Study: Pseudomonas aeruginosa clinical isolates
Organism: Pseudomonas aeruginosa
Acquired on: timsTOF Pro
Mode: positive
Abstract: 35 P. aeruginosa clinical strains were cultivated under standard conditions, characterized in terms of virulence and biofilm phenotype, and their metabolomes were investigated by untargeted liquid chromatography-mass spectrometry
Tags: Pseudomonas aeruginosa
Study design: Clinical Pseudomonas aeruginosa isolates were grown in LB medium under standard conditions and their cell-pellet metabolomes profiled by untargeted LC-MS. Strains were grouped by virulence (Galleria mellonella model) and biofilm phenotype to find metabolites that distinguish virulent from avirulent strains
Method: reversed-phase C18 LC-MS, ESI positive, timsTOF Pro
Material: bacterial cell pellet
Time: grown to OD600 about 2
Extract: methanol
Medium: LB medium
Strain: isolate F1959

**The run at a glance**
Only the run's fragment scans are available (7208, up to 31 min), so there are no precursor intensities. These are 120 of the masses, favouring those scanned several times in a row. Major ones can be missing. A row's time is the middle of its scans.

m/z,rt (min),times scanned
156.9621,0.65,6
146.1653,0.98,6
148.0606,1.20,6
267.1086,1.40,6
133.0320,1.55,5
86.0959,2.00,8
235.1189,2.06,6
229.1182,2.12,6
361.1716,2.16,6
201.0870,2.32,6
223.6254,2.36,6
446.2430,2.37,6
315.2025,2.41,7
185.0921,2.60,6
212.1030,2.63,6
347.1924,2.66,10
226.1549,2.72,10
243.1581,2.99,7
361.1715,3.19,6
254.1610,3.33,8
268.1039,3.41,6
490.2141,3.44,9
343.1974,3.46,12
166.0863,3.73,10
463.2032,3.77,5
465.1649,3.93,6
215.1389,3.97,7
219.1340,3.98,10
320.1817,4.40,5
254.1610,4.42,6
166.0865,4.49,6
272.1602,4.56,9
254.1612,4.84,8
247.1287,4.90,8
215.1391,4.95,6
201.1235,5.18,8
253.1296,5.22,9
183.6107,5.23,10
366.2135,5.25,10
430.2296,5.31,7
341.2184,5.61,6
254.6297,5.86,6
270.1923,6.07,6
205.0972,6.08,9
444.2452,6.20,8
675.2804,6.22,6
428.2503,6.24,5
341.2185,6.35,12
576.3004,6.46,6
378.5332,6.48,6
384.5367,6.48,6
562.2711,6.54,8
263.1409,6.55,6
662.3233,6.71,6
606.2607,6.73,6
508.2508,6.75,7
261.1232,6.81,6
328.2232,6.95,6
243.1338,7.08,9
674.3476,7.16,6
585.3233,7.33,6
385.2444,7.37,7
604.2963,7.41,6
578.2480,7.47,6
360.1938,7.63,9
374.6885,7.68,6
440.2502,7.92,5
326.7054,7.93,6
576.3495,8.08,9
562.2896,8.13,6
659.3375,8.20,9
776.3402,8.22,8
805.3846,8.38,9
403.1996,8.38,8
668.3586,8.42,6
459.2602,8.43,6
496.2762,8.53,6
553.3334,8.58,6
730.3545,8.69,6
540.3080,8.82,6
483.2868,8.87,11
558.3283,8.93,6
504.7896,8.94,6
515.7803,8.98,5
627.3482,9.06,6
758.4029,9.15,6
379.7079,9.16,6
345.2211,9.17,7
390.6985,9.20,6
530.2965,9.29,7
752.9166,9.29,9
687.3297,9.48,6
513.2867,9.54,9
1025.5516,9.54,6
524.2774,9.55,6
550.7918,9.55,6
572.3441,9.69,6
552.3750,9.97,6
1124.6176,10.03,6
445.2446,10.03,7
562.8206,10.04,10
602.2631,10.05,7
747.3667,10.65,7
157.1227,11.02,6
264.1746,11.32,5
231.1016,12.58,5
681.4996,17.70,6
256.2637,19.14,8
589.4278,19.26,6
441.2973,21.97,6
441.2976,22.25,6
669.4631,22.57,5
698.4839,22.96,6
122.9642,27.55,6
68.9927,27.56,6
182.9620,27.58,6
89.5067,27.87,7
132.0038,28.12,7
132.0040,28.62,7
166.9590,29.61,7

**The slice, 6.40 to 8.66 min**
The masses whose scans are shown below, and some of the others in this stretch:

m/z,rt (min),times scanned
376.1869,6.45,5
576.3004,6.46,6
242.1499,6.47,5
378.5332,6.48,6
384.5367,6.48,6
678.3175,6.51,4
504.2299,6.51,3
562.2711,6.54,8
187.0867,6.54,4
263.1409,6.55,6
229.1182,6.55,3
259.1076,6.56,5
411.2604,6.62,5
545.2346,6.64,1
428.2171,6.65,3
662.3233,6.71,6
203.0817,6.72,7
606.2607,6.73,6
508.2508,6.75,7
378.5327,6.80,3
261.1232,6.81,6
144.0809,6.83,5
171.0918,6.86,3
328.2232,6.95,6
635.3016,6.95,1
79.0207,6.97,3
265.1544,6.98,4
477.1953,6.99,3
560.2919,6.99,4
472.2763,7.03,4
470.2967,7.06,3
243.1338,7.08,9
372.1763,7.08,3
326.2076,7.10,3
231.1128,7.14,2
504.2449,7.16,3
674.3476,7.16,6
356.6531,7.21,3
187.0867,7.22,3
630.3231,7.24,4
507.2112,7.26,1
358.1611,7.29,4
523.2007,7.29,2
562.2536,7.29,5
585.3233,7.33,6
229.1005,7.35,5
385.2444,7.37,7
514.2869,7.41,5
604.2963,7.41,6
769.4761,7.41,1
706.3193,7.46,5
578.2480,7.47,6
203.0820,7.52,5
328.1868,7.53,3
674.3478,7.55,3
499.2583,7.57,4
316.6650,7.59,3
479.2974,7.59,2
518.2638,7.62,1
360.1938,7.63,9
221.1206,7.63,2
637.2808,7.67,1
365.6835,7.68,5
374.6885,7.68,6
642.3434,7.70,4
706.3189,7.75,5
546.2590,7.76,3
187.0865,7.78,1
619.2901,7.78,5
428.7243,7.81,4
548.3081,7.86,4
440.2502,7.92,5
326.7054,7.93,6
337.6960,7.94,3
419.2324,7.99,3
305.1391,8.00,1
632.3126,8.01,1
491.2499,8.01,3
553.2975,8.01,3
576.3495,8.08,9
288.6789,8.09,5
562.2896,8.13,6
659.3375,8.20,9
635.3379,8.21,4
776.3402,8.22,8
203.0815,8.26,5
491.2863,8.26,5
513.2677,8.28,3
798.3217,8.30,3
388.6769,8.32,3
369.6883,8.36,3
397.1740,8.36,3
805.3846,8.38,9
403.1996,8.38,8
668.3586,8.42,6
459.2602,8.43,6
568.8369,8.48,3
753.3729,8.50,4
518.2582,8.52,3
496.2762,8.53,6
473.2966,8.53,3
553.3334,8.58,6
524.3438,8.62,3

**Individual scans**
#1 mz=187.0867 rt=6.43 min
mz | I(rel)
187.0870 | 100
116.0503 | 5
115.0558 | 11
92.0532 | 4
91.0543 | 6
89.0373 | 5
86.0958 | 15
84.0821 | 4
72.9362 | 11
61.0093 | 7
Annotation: Tentative composition C11H11N2O+.

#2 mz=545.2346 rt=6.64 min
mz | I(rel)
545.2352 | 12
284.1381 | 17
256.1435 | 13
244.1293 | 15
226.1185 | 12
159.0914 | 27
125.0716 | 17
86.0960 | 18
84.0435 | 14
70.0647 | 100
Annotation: Likely formula C25H32N6O8 ([M+H]+, ion C25H33N6O8+). (p = 0.98).
Peak assignments: m/z 70.0647 C4H8N+ | m/z 86.0960 C5H12N+ | m/z 125.0716 C6H9N2O+ | m/z 159.0914 C10H11N2+ | m/z 226.1185 C10H16N3O3+ | m/z 244.1293 C10H18N3O4+ | m/z 545.2352 precursor
Ranked candidates for C25H32N6O8 [M+H]+: NC(=O)CCC(NC(=O)C(CC(=O)O)NC(=O)C(Cc1c[nH]c2ccccc12)NC(=O)C1CCCN1)C(=O)O (in silico), p=0.18 | none of these, p=0.82

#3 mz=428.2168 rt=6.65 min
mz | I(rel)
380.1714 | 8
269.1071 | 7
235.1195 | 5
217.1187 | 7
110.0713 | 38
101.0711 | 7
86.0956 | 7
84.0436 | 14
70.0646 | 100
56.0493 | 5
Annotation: Low-mass fragments fit 110.0713 C5H8N3+, 101.0711 C4H9N2O+, 70.0646 C4H8N+. Possible markers: 110.0713 (histidine immonium), 70.0646 (proline immonium).

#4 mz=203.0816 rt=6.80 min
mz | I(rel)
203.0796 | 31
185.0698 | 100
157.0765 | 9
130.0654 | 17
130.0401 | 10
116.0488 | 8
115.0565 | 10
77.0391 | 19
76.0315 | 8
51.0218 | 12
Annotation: Composition C11H11N2O2+; not identified further. May be an in-source fragment.

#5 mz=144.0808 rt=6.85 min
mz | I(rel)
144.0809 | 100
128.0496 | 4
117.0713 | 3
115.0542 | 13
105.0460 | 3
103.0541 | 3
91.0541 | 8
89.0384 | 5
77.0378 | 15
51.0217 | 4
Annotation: Composition C10H10N+; not identified further. (p = 1.00).
Peak assignments: m/z 77.0378 C6H5+ loss of C4H5N | m/z 89.0384 C7H5+ loss of C3H5N | m/z 91.0541 C7H7+ loss of C3H3N | m/z 103.0541 C8H7+ loss of C2H3N | m/z 115.0542 C9H7+ loss of CH3N | m/z 128.0496 C9H6N+ loss of CH4 | m/z 144.0809 precursor

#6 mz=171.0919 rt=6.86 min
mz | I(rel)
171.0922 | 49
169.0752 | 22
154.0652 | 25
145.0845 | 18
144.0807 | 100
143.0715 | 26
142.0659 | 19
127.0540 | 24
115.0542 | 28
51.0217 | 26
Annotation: Likely formula C11H10N2 ([M+H]+, ion C11H11N2+). (p = 0.95).
Peak assignments: m/z 115.0542 C9H7+ loss of C2H4N2 | m/z 127.0540 C10H7+ loss of CH4N2 | m/z 142.0659 C10H8N+ loss of CH3N | m/z 144.0807 C10H10N+ loss of HCN | m/z 154.0652 C11H8N+ loss of NH3 | m/z 171.0922 precursor

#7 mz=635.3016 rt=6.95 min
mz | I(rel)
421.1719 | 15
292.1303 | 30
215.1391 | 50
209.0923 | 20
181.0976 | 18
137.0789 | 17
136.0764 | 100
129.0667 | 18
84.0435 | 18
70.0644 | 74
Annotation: Likely formula C29H42N6O10 ([M+H]+, ion C29H43N6O10+). (p = 0.92). Likely class: Carboxylic acids and derivatives.
Peak assignments: m/z 70.0644 C4H8N+ | m/z 129.0667 C5H9N2O2+ | m/z 136.0764 C8H10NO+ | m/z 181.0976 C9H13N2O2+ | m/z 209.0923 C10H13N2O3+ | m/z 215.1391 C10H19N2O3+ | m/z 292.1303 C14H18N3O4+ | m/z 421.1719 C19H25N4O7+
Ranked candidates for C29H42N6O10 [M+H]+: CC(C)C(NC(=O)C1CCCN1C(=O)C(CCC(=O)O)NC(=O)C(CCC(N)=O)NC(=O)C(N)Cc1ccc(O)cc1)C(=O)O (in silico), p=0.23 | none of these, p=0.77

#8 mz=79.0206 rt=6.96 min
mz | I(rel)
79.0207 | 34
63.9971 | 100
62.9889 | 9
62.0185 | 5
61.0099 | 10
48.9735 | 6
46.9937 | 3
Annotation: [M+H]+ of C2H6OS, probably Dimethyl sulfoxide, C[S+](C)[O-]. (p = 0.78).
Peak assignments: m/z 48.9735 HOS+ loss of C2H6 | m/z 61.0099 C2H5S+ loss of H2O | m/z 79.0207 precursor
Ranked candidates for C2H6OS [M+H]+: Dimethyl sulfoxide, C[S+](C)[O-], p=0.78 | none of these, p=0.22

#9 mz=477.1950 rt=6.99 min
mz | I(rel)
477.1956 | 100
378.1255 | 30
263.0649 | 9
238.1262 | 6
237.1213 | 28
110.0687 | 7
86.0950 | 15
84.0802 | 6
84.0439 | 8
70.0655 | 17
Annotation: Likely formula C20H30N4O8 ([M+Na]+, ion C20H30N4NaO8+). Another ion of the same compound would help confirm this. (p = 0.86).
Peak assignments: m/z 70.0655 C4H8N+ | m/z 84.0439 C4H6NO+ | m/z 84.0802 C5H10N+ | m/z 110.0687 C3H9N3Na+ | m/z 237.1213 C10H18N2NaO3+ | m/z 263.0649 C10H12N2NaO5+ | m/z 477.1956 precursor

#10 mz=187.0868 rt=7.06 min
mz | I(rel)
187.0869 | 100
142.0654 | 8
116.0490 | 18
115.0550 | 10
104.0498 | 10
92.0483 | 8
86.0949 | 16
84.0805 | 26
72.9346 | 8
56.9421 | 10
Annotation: Likely formula C11H10N2O ([M+H]+, ion C11H11N2O+).

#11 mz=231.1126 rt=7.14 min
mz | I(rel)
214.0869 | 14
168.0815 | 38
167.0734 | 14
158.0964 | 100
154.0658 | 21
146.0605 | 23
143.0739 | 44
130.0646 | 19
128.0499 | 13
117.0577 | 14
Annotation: [M+H]+ of C13H14N2O2, probably Tetrahydroharman-3-carboxylic acid, CC1NC(C(=O)O)Cc2c1[nH]c1ccccc21. (p = 0.71). Likely class: Harmala alkaloids.
Peak assignments: m/z 117.0577 C8H7N+• | m/z 128.0499 C9H6N+ loss of C4H9NO2 | m/z 130.0646 C9H8N+ indolylmethyl (quinolinium) | m/z 143.0739 C10H9N+• | m/z 146.0605 C9H8NO+ loss of C4H7NO | m/z 154.0658 C11H8N+ loss of C2H7NO2 | m/z 158.0964 C11H12N+ loss of C2H3NO2 | m/z 167.0734 C12H9N+• | m/z 168.0815 C12H10N+ loss of CH5NO2 | m/z 214.0869 C13H12NO2+ loss of NH3
Ranked candidates for C13H14N2O2 [M+H]+: Tetrahydroharman-3-carboxylic acid, CC1NC(C(=O)O)Cc2c1[nH]c1ccccc21, p=0.71 | CC1c2c([nH]c3ccccc23)CNC1C(=O)O, p=0.04 | none of these, p=0.25

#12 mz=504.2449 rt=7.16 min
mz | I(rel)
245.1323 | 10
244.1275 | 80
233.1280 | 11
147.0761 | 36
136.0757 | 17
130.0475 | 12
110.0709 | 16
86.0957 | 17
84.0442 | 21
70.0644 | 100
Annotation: Likely formula C24H33N5O7 ([M+H]+, ion C24H34N5O7+). (p = 0.93). Likely class: Polypeptides. A better scan would help confirm this.
Peak assignments: m/z 70.0644 C4H8N+ | m/z 84.0442 C4H6NO+ | m/z 86.0957 C5H12N+ | m/z 110.0709 C5H8N3+ | m/z 136.0757 C8H10NO+ | m/z 147.0761 C5H11N2O3+ | m/z 233.1280 C13H17N2O2+
Ranked candidates for C24H33N5O7 [M+H]+: NC(=O)CCC(NC(=O)C1CCCN1C(=O)C(Cc1ccc(O)cc1)NC(=O)C1CCCN1)C(=O)O (in silico), p=0.20 | none of these, p=0.80

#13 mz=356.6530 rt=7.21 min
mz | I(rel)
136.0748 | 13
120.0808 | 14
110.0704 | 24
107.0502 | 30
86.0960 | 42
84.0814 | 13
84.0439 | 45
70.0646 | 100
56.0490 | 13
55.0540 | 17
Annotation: Low-mass fragments fit 120.0808 C8H10N+, 86.0960 C5H12N+, 84.0814 C5H10N+, 84.0439 C4H6NO+, 70.0646 C4H8N+, 56.0490 C3H6N+, 55.0540 C4H7+. Possible markers: 86.0960 (leucine or isoleucine immonium), 84.0439 (glutamate or glutamine fragment), 70.0646 (proline immonium).

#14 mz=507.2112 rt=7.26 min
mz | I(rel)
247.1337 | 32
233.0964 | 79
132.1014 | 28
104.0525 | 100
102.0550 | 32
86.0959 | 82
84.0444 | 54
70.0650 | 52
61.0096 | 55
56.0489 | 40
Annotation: Likely formula C20H34N4O9S ([M+H]+, ion C20H35N4O9S+). (p = 0.97). Likely class: Polypeptides.
Peak assignments: m/z 56.0489 C3H6N+ | m/z 70.0650 C4H8N+ | m/z 84.0444 C4H6NO+ | m/z 86.0959 C5H12N+ | m/z 102.0550 C4H8NO2+ | m/z 104.0525 C4H10NS+ | m/z 132.1014 C6H14NO2+ | m/z 247.1337 C15H19O3+
Ranked candidates for C20H34N4O9S [M+H]+: CCC(C)C(NC(=O)C(CC(=O)O)NC(=O)C(CCC(=O)O)NC(=O)C(N)CCSC)C(=O)O (in silico), p=0.05 | CSCCC(N)C(=O)NC(CCC(=O)O)C(=O)NC(CC(=O)O)C(=O)NC(CC(C)C)C(=O)O (in silico), p=0.05 | none of these, p=0.90

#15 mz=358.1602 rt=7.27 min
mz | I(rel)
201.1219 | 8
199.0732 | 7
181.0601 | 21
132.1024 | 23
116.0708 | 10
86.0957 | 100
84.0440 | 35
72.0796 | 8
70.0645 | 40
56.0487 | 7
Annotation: Likely formula C15H23N3O7 ([M+H]+, ion C15H24N3O7+). (p = 0.90).
Peak assignments: m/z 56.0487 C3H6N+ | m/z 70.0645 C4H8N+ | m/z 84.0440 C4H6NO+ | m/z 86.0957 C5H12N+ | m/z 116.0708 C5H10NO2+ | m/z 132.1024 C6H14NO2+ | m/z 181.0601 C8H9N2O3+ loss of C7H15NO4
Ranked candidates for C15H23N3O7 [M+H]+: CCC(C)C(NC(=O)C(CC(=O)O)NC(=O)C1CCC(=O)N1)C(=O)O (in silico), p=0.14 | none of these, p=0.86

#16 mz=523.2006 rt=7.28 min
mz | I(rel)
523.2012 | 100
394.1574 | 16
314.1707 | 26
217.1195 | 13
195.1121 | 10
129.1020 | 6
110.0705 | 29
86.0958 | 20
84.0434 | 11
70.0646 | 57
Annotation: Likely formula C21H32N4O10 ([M+Na]+, ion C21H32N4NaO10+). Another ion of the same compound would help confirm this. (p = 0.76).
Peak assignments: m/z 70.0646 C4H8N+ | m/z 86.0958 C5H12N+ | m/z 129.1020 C6H13N2O+ | m/z 195.1121 C10H15N2O2+ | m/z 314.1707 C14H24N3O5+ | m/z 394.1574 C16H25N3NaO7+ loss of C5H7NO3 | m/z 523.2012 precursor

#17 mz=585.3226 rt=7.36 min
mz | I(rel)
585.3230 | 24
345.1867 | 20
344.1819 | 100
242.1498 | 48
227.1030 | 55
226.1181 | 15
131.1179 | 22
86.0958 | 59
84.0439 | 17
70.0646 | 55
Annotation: Likely formula C26H44N6O9 ([M+H]+, ion C26H45N6O9+). (p = 0.94). Likely class: Carboxylic acids and derivatives.
Peak assignments: m/z 70.0646 C4H8N+ | m/z 84.0439 C4H6NO+ | m/z 86.0958 C5H12N+ | m/z 131.1179 C6H15N2O+ | m/z 226.1181 C10H16N3O3+ | m/z 227.1030 C10H15N2O4+ | m/z 242.1498 C11H20N3O3+ | m/z 344.1819 C15H26N3O6+ | m/z 585.3230 precursor
Ranked candidates for C26H44N6O9 [M+H]+: CC(C)CC(N)C(=O)NC(CCC(N)=O)C(=O)N1CCCC1C(=O)NC(CCC(=O)O)C(=O)NC(C(=O)O)C(C)C (in silico), p=0.10 | none of these, p=0.90

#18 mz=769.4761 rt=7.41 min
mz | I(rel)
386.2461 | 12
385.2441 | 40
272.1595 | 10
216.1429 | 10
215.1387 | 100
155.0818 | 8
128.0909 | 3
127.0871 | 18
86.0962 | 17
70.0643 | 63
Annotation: Composition C36H65N8O10+; not identified further. (p = 0.98). Likely class: Polypeptides.
Peak assignments: m/z 70.0643 C4H8N+ | m/z 86.0962 C5H12N+ | m/z 127.0871 C6H11N2O+ | m/z 155.0818 C7H11N2O2+ | m/z 215.1387 C10H19N2O3+
Ranked candidates for C18H32N4O5 [2M+H]+: CC(C)CC(N)C(=O)NCC(=O)N1CCCC1C(=O)NC(C(=O)O)C(C)C (in silico), p=0.08 | CCC(C)C(N)C(=O)NCC(=O)N1CCCC1C(=O)NC(C(=O)O)C(C)C (in silico), p=0.04 | none of these, p=0.88

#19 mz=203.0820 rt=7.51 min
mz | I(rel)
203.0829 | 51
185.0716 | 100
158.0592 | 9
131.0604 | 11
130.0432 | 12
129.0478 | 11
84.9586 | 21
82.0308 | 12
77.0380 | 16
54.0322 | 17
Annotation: Tentatively Vasicinone, O=c1c2ccccc2nc2n1CCC2O (C11H10N2O2, [M+H]+). (p = 0.61). Likely class: Diazanaphthalenes.
Peak assignments: m/z 77.0380 C6H5+ loss of C5H6N2O2 | m/z 131.0604 C8H7N2+ loss of C3H4O2 | m/z 185.0716 C11H9N2O+ loss of H2O | m/z 203.0829 precursor
Ranked candidates for C11H10N2O2 [M+H]+: Vasicinone, O=c1c2ccccc2nc2n1CCC2O, p=0.61 | none of these, p=0.39

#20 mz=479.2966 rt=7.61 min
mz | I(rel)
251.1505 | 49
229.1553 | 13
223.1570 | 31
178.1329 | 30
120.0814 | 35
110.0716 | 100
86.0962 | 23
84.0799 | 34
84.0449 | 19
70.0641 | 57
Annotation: Likely formula C23H38N6O5 ([M+H]+, ion C23H39N6O5+). (p = 0.92). Likely class: Polypeptides. A better scan would help confirm this.
Peak assignments: m/z 84.0449 C4H6NO+ | m/z 84.0799 C5H10N+ | m/z 86.0962 C5H12N+ | m/z 110.0716 C5H8N3+ | m/z 120.0814 C8H10N+ | m/z 223.1570 C13H21NO2+• | m/z 229.1553 C11H21N2O3+ | m/z 251.1505 C12H19N4O2+
Ranked candidates for C23H38N6O5 [M+H]+: CC(C)CC(NC(=O)C1CCCN1C(=O)C(CC(C)C)NC(=O)C(N)Cc1cnc[nH]1)C(=O)O (in silico), p=0.08 | CCC(C)C(NC(=O)C1CCCN1C(=O)C(NC(=O)C(N)Cc1cnc[nH]1)C(C)CC)C(=O)O (in silico), p=0.03 | CCC(C)C(NC(=O)C1CCCN1C(=O)C(CC(C)C)NC(=O)C(N)Cc1cnc[nH]1)C(=O)O (in silico), p=0.03 | none of these, p=0.86

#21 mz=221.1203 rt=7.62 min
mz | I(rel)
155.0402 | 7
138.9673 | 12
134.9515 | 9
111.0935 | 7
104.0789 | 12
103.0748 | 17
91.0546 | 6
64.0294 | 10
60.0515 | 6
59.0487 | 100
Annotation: Low-mass fragments fit 59.0487 C3H7O+. Formula candidates: C10H21O3S+ 0.41.

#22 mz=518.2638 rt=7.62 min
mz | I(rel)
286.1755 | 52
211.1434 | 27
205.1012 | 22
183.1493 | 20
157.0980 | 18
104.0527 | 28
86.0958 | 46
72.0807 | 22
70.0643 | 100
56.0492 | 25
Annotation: Likely formula C22H39N5O7S ([M+H]+, ion C22H40N5O7S+). (p = 0.91). Likely class: Polypeptides. A better scan would help confirm this.
Peak assignments: m/z 56.0492 C3H6N+ | m/z 70.0643 C4H8N+ | m/z 72.0807 C4H10N+ | m/z 86.0958 C5H12N+ | m/z 104.0527 C4H10NS+ | m/z 157.0980 C7H13N2O2+ | m/z 183.1493 C10H19N2O+ | m/z 211.1434 C11H19N2O2+ | m/z 286.1755 C13H24N3O4+

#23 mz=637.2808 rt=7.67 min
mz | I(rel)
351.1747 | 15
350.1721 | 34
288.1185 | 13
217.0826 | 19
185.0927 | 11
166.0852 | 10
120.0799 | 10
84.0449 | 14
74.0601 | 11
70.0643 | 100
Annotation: Likely formula C28H40N6O11 ([M+H]+, ion C28H41N6O11+). (p = 0.91). Likely class: Polypeptides.
Peak assignments: m/z 70.0643 C4H8N+ | m/z 74.0601 C3H8NO+ | m/z 84.0449 C4H6NO+ | m/z 120.0799 C8H10N+ | m/z 166.0852 C7H10N4O+• | m/z 185.0927 C8H13N2O3+ | m/z 288.1185 C11H18N3O6+ | m/z 350.1721 C17H24N3O5+
Ranked candidates for C28H40N6O11 [M+H]+: CC(NC(=O)C(CC(=O)O)NC(=O)C(N)C(C)O)C(=O)N1CCCC1C(=O)NC(CO)C(=O)NC(Cc1ccccc1)C(=O)O (in silico), p=0.15 | none of these, p=0.85

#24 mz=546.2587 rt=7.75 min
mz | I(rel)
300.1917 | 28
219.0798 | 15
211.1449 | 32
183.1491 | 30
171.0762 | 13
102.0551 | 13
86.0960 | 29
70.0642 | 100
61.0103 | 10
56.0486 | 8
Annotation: Likely formula C23H39N5O8S ([M+H]+, ion C23H40N5O8S+). (p = 0.96). Likely class: Polypeptides.
Peak assignments: m/z 56.0486 C3H6N+ | m/z 61.0103 C2H5S+ | m/z 70.0642 C4H8N+ | m/z 86.0960 C5H12N+ | m/z 102.0551 C4H8NO2+ | m/z 171.0762 C7H11N2O3+ | m/z 183.1491 C10H19N2O+ | m/z 211.1449 C11H19N2O2+ | m/z 300.1917 C14H26N3O4+

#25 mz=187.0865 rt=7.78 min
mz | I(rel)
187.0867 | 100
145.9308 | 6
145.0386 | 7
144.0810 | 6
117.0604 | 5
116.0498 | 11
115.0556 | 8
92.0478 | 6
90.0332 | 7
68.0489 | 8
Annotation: Likely formula C11H10N2O ([M+H]+, ion C11H11N2O+).

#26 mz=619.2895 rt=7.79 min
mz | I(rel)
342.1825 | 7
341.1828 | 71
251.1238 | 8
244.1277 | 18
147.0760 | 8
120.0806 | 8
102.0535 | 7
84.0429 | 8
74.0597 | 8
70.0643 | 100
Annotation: Likely formula C29H42N6O7S ([M+H]+, ion C29H43N6O7S+). (p = 0.93). Likely class: Polypeptides.
Peak assignments: m/z 70.0643 C4H8N+ | m/z 74.0597 C3H8NO+ | m/z 120.0806 C8H10N+ | m/z 147.0760 C5H11N2O3+ | m/z 251.1238 C9H19N2O6+ | m/z 341.1828 C15H25N4O5+
Ranked candidates for C29H42N6O7S [M+H]+: CSCCC(N)C(=O)NC(Cc1ccccc1)C(=O)N1CCCC1C(=O)N1CCCC1C(=O)NC(CCC(N)=O)C(=O)O (in silico), p=0.23 | none of these, p=0.77

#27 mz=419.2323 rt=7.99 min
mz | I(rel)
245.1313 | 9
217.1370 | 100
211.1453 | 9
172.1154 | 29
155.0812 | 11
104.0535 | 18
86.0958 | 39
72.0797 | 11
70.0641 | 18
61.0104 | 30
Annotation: Likely formula C18H34N4O5S ([M+H]+, ion C18H35N4O5S+). (p = 0.96). Likely class: Polypeptides.
Peak assignments: m/z 61.0104 C2H5S+ | m/z 86.0958 C5H12N+ | m/z 104.0535 C4H10NS+ | m/z 155.0812 C7H11N2O2+ | m/z 172.1154 C9H18NS+ | m/z 211.1453 C11H19N2O2+ | m/z 217.1370 C10H21N2OS+ | m/z 245.1313 C11H21N2O2S+ loss of C7H14N2O3
Ranked candidates for C18H34N4O5S [M+H]+: CSCCC(N)C(=O)NC(CC(C)C)C(=O)NCC(=O)NC(C(=O)O)C(C)C (in silico), p=0.07 | CCC(C)C(NC(=O)C(N)CCSC)C(=O)NCC(=O)NC(C(=O)O)C(C)C (in silico), p=0.05 | none of these, p=0.88

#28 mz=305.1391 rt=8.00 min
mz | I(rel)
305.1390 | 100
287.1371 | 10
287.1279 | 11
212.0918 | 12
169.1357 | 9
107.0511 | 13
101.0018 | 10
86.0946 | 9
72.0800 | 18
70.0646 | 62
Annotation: Mass differences fit H2O to 287.1279. Low-mass fragments fit 70.0646 C4H8N+. Possible markers: 70.0646 (proline immonium).

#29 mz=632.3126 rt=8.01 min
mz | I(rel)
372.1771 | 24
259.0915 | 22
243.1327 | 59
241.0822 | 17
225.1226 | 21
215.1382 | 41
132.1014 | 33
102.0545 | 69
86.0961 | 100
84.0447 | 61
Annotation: Likely formula C27H45N5O12 ([M+H]+, ion C27H46N5O12+). (p = 0.94).
Peak assignments: m/z 84.0447 C4H6NO+ | m/z 86.0961 C5H12N+ | m/z 102.0545 C4H8NO2+ | m/z 132.1014 C6H14NO2+ | m/z 241.0822 C10H13N2O5+ | m/z 243.1327 C9H17N5O3+• | m/z 372.1771 C16H26N3O7+

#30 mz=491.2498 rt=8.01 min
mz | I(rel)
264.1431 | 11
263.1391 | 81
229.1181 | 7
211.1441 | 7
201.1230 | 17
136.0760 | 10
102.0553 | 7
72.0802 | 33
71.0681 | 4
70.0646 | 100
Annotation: Composition C24H35N4O7+; not identified further. (p = 0.98). Likely class: Carboxylic acids and derivatives.
Peak assignments: m/z 70.0646 C4H8N+ | m/z 72.0802 C4H10N+ | m/z 102.0553 C4H8NO2+ | m/z 136.0760 C8H10NO+ | m/z 201.1230 C9H17N2O3+ | m/z 211.1441 C11H19N2O2+ | m/z 229.1181 C10H17N2O4+ | m/z 263.1391 C14H19N2O3+

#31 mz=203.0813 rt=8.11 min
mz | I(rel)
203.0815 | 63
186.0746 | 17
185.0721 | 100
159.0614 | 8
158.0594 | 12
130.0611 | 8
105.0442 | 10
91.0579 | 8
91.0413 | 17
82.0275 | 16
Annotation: Tentatively Vasicinone, O=c1c2ccccc2nc2n1CCC2O (C11H10N2O2, [M+H]+). The call may need more than this one scan. (p = 0.58).
Peak assignments: m/z 91.0413 C6H5N+• | m/z 105.0442 C6H5N2+ loss of C5H6O2 | m/z 158.0594 C10H8NO+ loss of CH3NO | m/z 185.0721 C11H9N2O+ loss of H2O | m/z 203.0815 precursor
Ranked candidates for C11H10N2O2 [M+H]+: Vasicinone, O=c1c2ccccc2nc2n1CCC2O, p=0.58 | none of these, p=0.42

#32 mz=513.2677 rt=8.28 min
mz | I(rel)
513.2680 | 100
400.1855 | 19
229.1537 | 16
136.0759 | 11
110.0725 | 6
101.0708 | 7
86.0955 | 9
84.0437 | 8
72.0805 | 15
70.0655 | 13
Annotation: Likely formula C25H38N4O6 ([M+Na]+, ion C25H38N4NaO6+). (p = 0.91). Likely class: Carboxylic acids and derivatives. Another ion of the same compound would help confirm this.
Peak assignments: m/z 70.0655 C4H8N+ | m/z 72.0805 C4H10N+ | m/z 84.0437 C4H6NO+ | m/z 86.0955 C5H12N+ | m/z 101.0708 C4H9N2O+ | m/z 136.0759 C8H10NO+ | m/z 229.1537 C11H21N2O3+ | m/z 513.2680 precursor

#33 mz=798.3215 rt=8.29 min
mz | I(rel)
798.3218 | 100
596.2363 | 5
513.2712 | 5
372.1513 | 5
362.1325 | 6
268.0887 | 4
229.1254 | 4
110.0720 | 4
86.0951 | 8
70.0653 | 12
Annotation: Low-mass fragments fit 70.0653 C4H8N+. Possible markers: 70.0653 (proline immonium).

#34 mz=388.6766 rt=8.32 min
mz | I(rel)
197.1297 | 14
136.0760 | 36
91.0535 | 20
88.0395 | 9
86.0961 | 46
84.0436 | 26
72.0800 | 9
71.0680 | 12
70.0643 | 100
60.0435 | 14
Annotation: Low-mass fragments fit 136.0760 C8H10NO+, 91.0535 C7H7+, 88.0395 C3H6NO2+, 86.0961 C5H12N+. Possible markers: 136.0760 (tyrosine immonium), 91.0535 (benzyl or tropylium), 86.0961 (leucine or isoleucine immonium).

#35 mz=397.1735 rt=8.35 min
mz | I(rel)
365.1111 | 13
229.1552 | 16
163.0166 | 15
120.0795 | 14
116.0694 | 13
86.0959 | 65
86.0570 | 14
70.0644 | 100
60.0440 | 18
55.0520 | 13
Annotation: Low-mass fragments fit 86.0959 C5H12N+, 60.0440 C2H6NO+. Possible markers: 86.0959 (leucine or isoleucine immonium).

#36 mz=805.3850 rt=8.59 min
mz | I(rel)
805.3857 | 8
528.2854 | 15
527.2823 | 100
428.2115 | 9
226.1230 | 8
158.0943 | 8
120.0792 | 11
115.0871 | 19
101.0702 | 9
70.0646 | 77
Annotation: Low-mass fragments fit 115.0871 C5H11N2O+, 70.0646 C4H8N+. Possible markers: 70.0646 (proline immonium).

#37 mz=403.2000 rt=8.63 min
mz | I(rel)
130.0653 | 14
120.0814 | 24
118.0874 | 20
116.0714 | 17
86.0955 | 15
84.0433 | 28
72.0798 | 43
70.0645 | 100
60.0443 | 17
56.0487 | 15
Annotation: Low-mass fragments fit 130.0653 C9H8N+, 120.0814 C8H10N+, 116.0714 C5H10NO2+, 70.0645 C4H8N+, 60.0443 C2H6NO+. Possible markers: 120.0814 (phenylalanine immonium), 70.0645 (proline immonium).

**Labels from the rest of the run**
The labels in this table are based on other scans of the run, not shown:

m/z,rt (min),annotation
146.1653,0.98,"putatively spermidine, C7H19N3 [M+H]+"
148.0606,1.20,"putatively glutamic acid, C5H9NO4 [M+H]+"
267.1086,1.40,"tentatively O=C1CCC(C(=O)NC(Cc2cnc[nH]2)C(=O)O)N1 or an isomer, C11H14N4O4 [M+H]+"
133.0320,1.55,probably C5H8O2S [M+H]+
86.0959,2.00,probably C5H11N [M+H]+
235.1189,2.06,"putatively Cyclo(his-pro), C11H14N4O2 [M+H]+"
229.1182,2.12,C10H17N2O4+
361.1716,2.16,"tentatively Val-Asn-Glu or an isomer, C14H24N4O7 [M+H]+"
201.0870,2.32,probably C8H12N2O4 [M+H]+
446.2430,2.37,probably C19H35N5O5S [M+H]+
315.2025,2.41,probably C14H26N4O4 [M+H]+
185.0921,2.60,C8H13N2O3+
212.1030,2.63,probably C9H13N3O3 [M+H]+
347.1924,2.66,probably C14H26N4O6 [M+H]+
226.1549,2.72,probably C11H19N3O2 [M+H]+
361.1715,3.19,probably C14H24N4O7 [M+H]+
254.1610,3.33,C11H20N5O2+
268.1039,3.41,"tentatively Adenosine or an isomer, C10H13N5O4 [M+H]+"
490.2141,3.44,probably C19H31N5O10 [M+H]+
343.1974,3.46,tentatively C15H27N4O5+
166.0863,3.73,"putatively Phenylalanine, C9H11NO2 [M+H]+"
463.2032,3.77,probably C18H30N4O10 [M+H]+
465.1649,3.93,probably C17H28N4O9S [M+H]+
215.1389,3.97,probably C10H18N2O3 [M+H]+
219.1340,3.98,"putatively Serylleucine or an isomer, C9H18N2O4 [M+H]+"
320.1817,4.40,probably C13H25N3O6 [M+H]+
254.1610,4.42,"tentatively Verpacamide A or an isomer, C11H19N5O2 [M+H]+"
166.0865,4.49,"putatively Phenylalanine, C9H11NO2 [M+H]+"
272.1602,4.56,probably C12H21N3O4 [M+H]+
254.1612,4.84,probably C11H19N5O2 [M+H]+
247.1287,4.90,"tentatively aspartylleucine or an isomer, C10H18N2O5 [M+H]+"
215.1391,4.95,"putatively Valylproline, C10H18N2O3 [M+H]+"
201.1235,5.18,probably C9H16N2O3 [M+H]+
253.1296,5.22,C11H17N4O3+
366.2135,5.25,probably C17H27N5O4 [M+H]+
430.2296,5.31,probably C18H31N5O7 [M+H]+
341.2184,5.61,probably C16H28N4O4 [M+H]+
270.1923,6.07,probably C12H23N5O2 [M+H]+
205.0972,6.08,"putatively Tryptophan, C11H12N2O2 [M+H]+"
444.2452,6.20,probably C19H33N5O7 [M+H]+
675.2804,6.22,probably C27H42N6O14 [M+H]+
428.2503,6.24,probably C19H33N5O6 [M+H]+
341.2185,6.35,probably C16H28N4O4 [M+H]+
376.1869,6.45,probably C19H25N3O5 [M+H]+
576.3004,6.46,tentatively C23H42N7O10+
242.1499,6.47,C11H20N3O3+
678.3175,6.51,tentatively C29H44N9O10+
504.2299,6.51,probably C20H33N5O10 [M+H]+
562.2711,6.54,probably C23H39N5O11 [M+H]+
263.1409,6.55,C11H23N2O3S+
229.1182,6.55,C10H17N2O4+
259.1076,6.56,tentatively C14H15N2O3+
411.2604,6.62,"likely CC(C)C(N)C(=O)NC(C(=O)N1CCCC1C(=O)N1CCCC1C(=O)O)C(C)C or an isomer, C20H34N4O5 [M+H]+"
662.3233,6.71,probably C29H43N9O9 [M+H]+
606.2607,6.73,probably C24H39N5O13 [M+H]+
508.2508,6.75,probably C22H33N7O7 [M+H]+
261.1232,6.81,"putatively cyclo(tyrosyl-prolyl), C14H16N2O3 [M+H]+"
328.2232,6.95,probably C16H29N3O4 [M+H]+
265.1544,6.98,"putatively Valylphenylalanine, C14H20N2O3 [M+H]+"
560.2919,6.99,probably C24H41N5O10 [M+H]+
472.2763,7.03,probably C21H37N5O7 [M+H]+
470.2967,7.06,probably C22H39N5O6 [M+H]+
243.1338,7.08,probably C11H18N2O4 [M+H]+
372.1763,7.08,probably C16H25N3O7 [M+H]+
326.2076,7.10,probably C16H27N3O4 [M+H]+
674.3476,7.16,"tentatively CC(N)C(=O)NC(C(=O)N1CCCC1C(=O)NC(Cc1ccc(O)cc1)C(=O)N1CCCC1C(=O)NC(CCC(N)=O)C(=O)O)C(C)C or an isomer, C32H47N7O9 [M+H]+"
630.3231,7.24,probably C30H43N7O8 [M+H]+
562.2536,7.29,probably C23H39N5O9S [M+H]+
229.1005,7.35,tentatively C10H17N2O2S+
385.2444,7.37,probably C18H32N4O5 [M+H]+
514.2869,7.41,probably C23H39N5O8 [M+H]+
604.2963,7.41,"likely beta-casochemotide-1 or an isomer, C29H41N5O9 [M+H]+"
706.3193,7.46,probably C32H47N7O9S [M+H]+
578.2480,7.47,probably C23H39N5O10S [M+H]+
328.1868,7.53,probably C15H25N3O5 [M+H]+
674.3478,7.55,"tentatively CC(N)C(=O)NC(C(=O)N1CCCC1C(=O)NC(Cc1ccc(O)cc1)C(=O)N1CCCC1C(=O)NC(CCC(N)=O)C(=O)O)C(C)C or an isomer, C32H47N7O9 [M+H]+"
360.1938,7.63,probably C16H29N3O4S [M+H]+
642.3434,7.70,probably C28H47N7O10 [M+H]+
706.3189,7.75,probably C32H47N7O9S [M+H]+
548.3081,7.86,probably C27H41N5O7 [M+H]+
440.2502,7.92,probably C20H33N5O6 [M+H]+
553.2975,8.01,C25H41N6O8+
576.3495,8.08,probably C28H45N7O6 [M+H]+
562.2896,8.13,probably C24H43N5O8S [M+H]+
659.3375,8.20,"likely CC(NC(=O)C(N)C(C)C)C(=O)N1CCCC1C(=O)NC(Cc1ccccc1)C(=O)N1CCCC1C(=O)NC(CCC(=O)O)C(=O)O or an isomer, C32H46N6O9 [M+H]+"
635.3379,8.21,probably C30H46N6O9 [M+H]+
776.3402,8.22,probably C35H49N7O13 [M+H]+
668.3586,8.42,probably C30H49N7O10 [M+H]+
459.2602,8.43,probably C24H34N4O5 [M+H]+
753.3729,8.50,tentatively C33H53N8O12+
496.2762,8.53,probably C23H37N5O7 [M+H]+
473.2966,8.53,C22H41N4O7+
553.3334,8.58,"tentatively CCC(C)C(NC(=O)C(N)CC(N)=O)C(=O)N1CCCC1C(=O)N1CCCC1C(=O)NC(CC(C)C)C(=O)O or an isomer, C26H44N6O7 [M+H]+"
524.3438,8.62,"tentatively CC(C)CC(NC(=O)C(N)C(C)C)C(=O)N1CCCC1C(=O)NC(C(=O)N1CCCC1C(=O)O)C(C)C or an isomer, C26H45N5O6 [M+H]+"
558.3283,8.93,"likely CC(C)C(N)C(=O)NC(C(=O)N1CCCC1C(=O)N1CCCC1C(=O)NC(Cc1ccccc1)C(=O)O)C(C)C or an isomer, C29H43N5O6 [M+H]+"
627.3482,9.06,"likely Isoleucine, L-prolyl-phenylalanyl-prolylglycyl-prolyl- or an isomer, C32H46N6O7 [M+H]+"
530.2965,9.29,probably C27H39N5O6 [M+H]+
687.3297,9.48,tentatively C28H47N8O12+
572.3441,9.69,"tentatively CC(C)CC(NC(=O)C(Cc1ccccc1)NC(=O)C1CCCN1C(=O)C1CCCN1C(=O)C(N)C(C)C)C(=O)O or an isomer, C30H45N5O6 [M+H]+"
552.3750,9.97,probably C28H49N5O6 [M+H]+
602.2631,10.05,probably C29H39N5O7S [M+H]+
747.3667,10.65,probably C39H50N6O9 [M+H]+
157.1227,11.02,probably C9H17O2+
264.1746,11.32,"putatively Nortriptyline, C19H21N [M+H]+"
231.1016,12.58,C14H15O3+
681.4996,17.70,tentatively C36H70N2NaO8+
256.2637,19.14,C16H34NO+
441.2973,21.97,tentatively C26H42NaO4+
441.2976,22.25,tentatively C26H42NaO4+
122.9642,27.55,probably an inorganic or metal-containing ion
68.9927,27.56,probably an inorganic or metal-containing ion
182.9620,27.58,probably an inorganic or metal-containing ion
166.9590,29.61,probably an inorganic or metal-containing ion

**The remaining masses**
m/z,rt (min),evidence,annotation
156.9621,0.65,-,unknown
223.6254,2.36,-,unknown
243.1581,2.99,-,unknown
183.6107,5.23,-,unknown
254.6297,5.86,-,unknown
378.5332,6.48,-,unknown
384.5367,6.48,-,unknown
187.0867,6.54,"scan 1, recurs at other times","tentatively C11H11N2O+ (perhaps background, or a peak's tail)"
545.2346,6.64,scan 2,probably C25H32N6O8 [M+H]+
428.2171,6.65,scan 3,unknown
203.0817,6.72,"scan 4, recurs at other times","probably C11H11N2O2+ (perhaps background, or a peak's tail)"
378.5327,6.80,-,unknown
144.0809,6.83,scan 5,C10H10N+
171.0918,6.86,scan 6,probably C11H10N2 [M+H]+
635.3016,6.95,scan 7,probably C29H42N6O10 [M+H]+
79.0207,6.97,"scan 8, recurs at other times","likely Dimethyl sulfoxide, C2H6OS [M+H]+, usually a lab contaminant (perhaps background, or a peak's tail)"
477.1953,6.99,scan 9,probably C20H30N4O8 [M+Na]+
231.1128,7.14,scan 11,"likely Tetrahydroharman-3-carboxylic acid, C13H14N2O2 [M+H]+"
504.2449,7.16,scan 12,probably C24H33N5O7 [M+H]+
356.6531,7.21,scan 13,unknown
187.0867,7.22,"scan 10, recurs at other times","probably C11H10N2O [M+H]+ (perhaps background, or a peak's tail)"
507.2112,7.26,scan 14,probably C20H34N4O9S [M+H]+
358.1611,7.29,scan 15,probably C15H23N3O7 [M+H]+
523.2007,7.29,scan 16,probably C21H32N4O10 [M+Na]+
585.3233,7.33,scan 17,probably C26H44N6O9 [M+H]+
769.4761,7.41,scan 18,C36H65N8O10+
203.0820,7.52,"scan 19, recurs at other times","tentatively Vasicinone, C11H10N2O2 [M+H]+ (perhaps background, or a peak's tail)"
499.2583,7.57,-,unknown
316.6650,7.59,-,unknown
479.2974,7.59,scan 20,probably C23H38N6O5 [M+H]+
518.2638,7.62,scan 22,probably C22H39N5O7S [M+H]+
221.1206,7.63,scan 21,unknown
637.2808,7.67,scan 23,probably C28H40N6O11 [M+H]+
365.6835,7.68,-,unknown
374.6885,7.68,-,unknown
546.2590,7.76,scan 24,probably C23H39N5O8S [M+H]+
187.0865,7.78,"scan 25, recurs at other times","probably C11H10N2O [M+H]+ (perhaps background, or a peak's tail)"
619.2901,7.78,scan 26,probably C29H42N6O7S [M+H]+
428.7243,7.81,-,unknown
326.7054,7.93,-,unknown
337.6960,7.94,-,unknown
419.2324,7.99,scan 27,probably C18H34N4O5S [M+H]+
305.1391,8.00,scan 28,unknown
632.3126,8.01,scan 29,probably C27H45N5O12 [M+H]+
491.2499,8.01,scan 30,C24H35N4O7+
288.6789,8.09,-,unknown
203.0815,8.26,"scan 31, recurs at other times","tentatively Vasicinone, C11H10N2O2 [M+H]+ (perhaps background, or a peak's tail)"
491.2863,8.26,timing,probably [M+H]+ of the molecule that gives 513.2677 (C25H38N4O6)
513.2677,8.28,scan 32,probably C25H38N4O6 [M+Na]+
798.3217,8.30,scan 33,unknown
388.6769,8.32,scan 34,unknown
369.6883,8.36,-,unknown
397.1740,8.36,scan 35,unknown
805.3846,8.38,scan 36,unknown
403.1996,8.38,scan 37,unknown
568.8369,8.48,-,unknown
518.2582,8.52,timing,probably [M+Na]+ of the molecule that gives 496.2762 (C23H37N5O7)
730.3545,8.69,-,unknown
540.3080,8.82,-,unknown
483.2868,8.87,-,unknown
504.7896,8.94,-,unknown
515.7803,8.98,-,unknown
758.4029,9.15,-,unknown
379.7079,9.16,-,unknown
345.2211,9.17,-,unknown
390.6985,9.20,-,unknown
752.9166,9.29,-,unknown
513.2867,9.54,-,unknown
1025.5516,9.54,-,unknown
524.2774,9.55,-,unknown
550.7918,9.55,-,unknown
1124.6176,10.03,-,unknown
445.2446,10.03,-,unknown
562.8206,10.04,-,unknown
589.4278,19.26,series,"probably an ethoxylated polymer, one of a series with steps of C2H4O"
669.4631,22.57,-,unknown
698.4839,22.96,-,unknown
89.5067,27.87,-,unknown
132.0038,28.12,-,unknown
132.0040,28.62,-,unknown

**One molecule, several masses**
- At 8.28 min, 2 masses probably come from one molecule, C25H38N4O6: 513.2677 [M+Na]+ and 491.2863 [M+H]+.
- At 8.53 min, 2 masses probably come from one molecule, C23H37N5O7: 496.2762 [M+H]+ and 518.2582 [M+Na]+.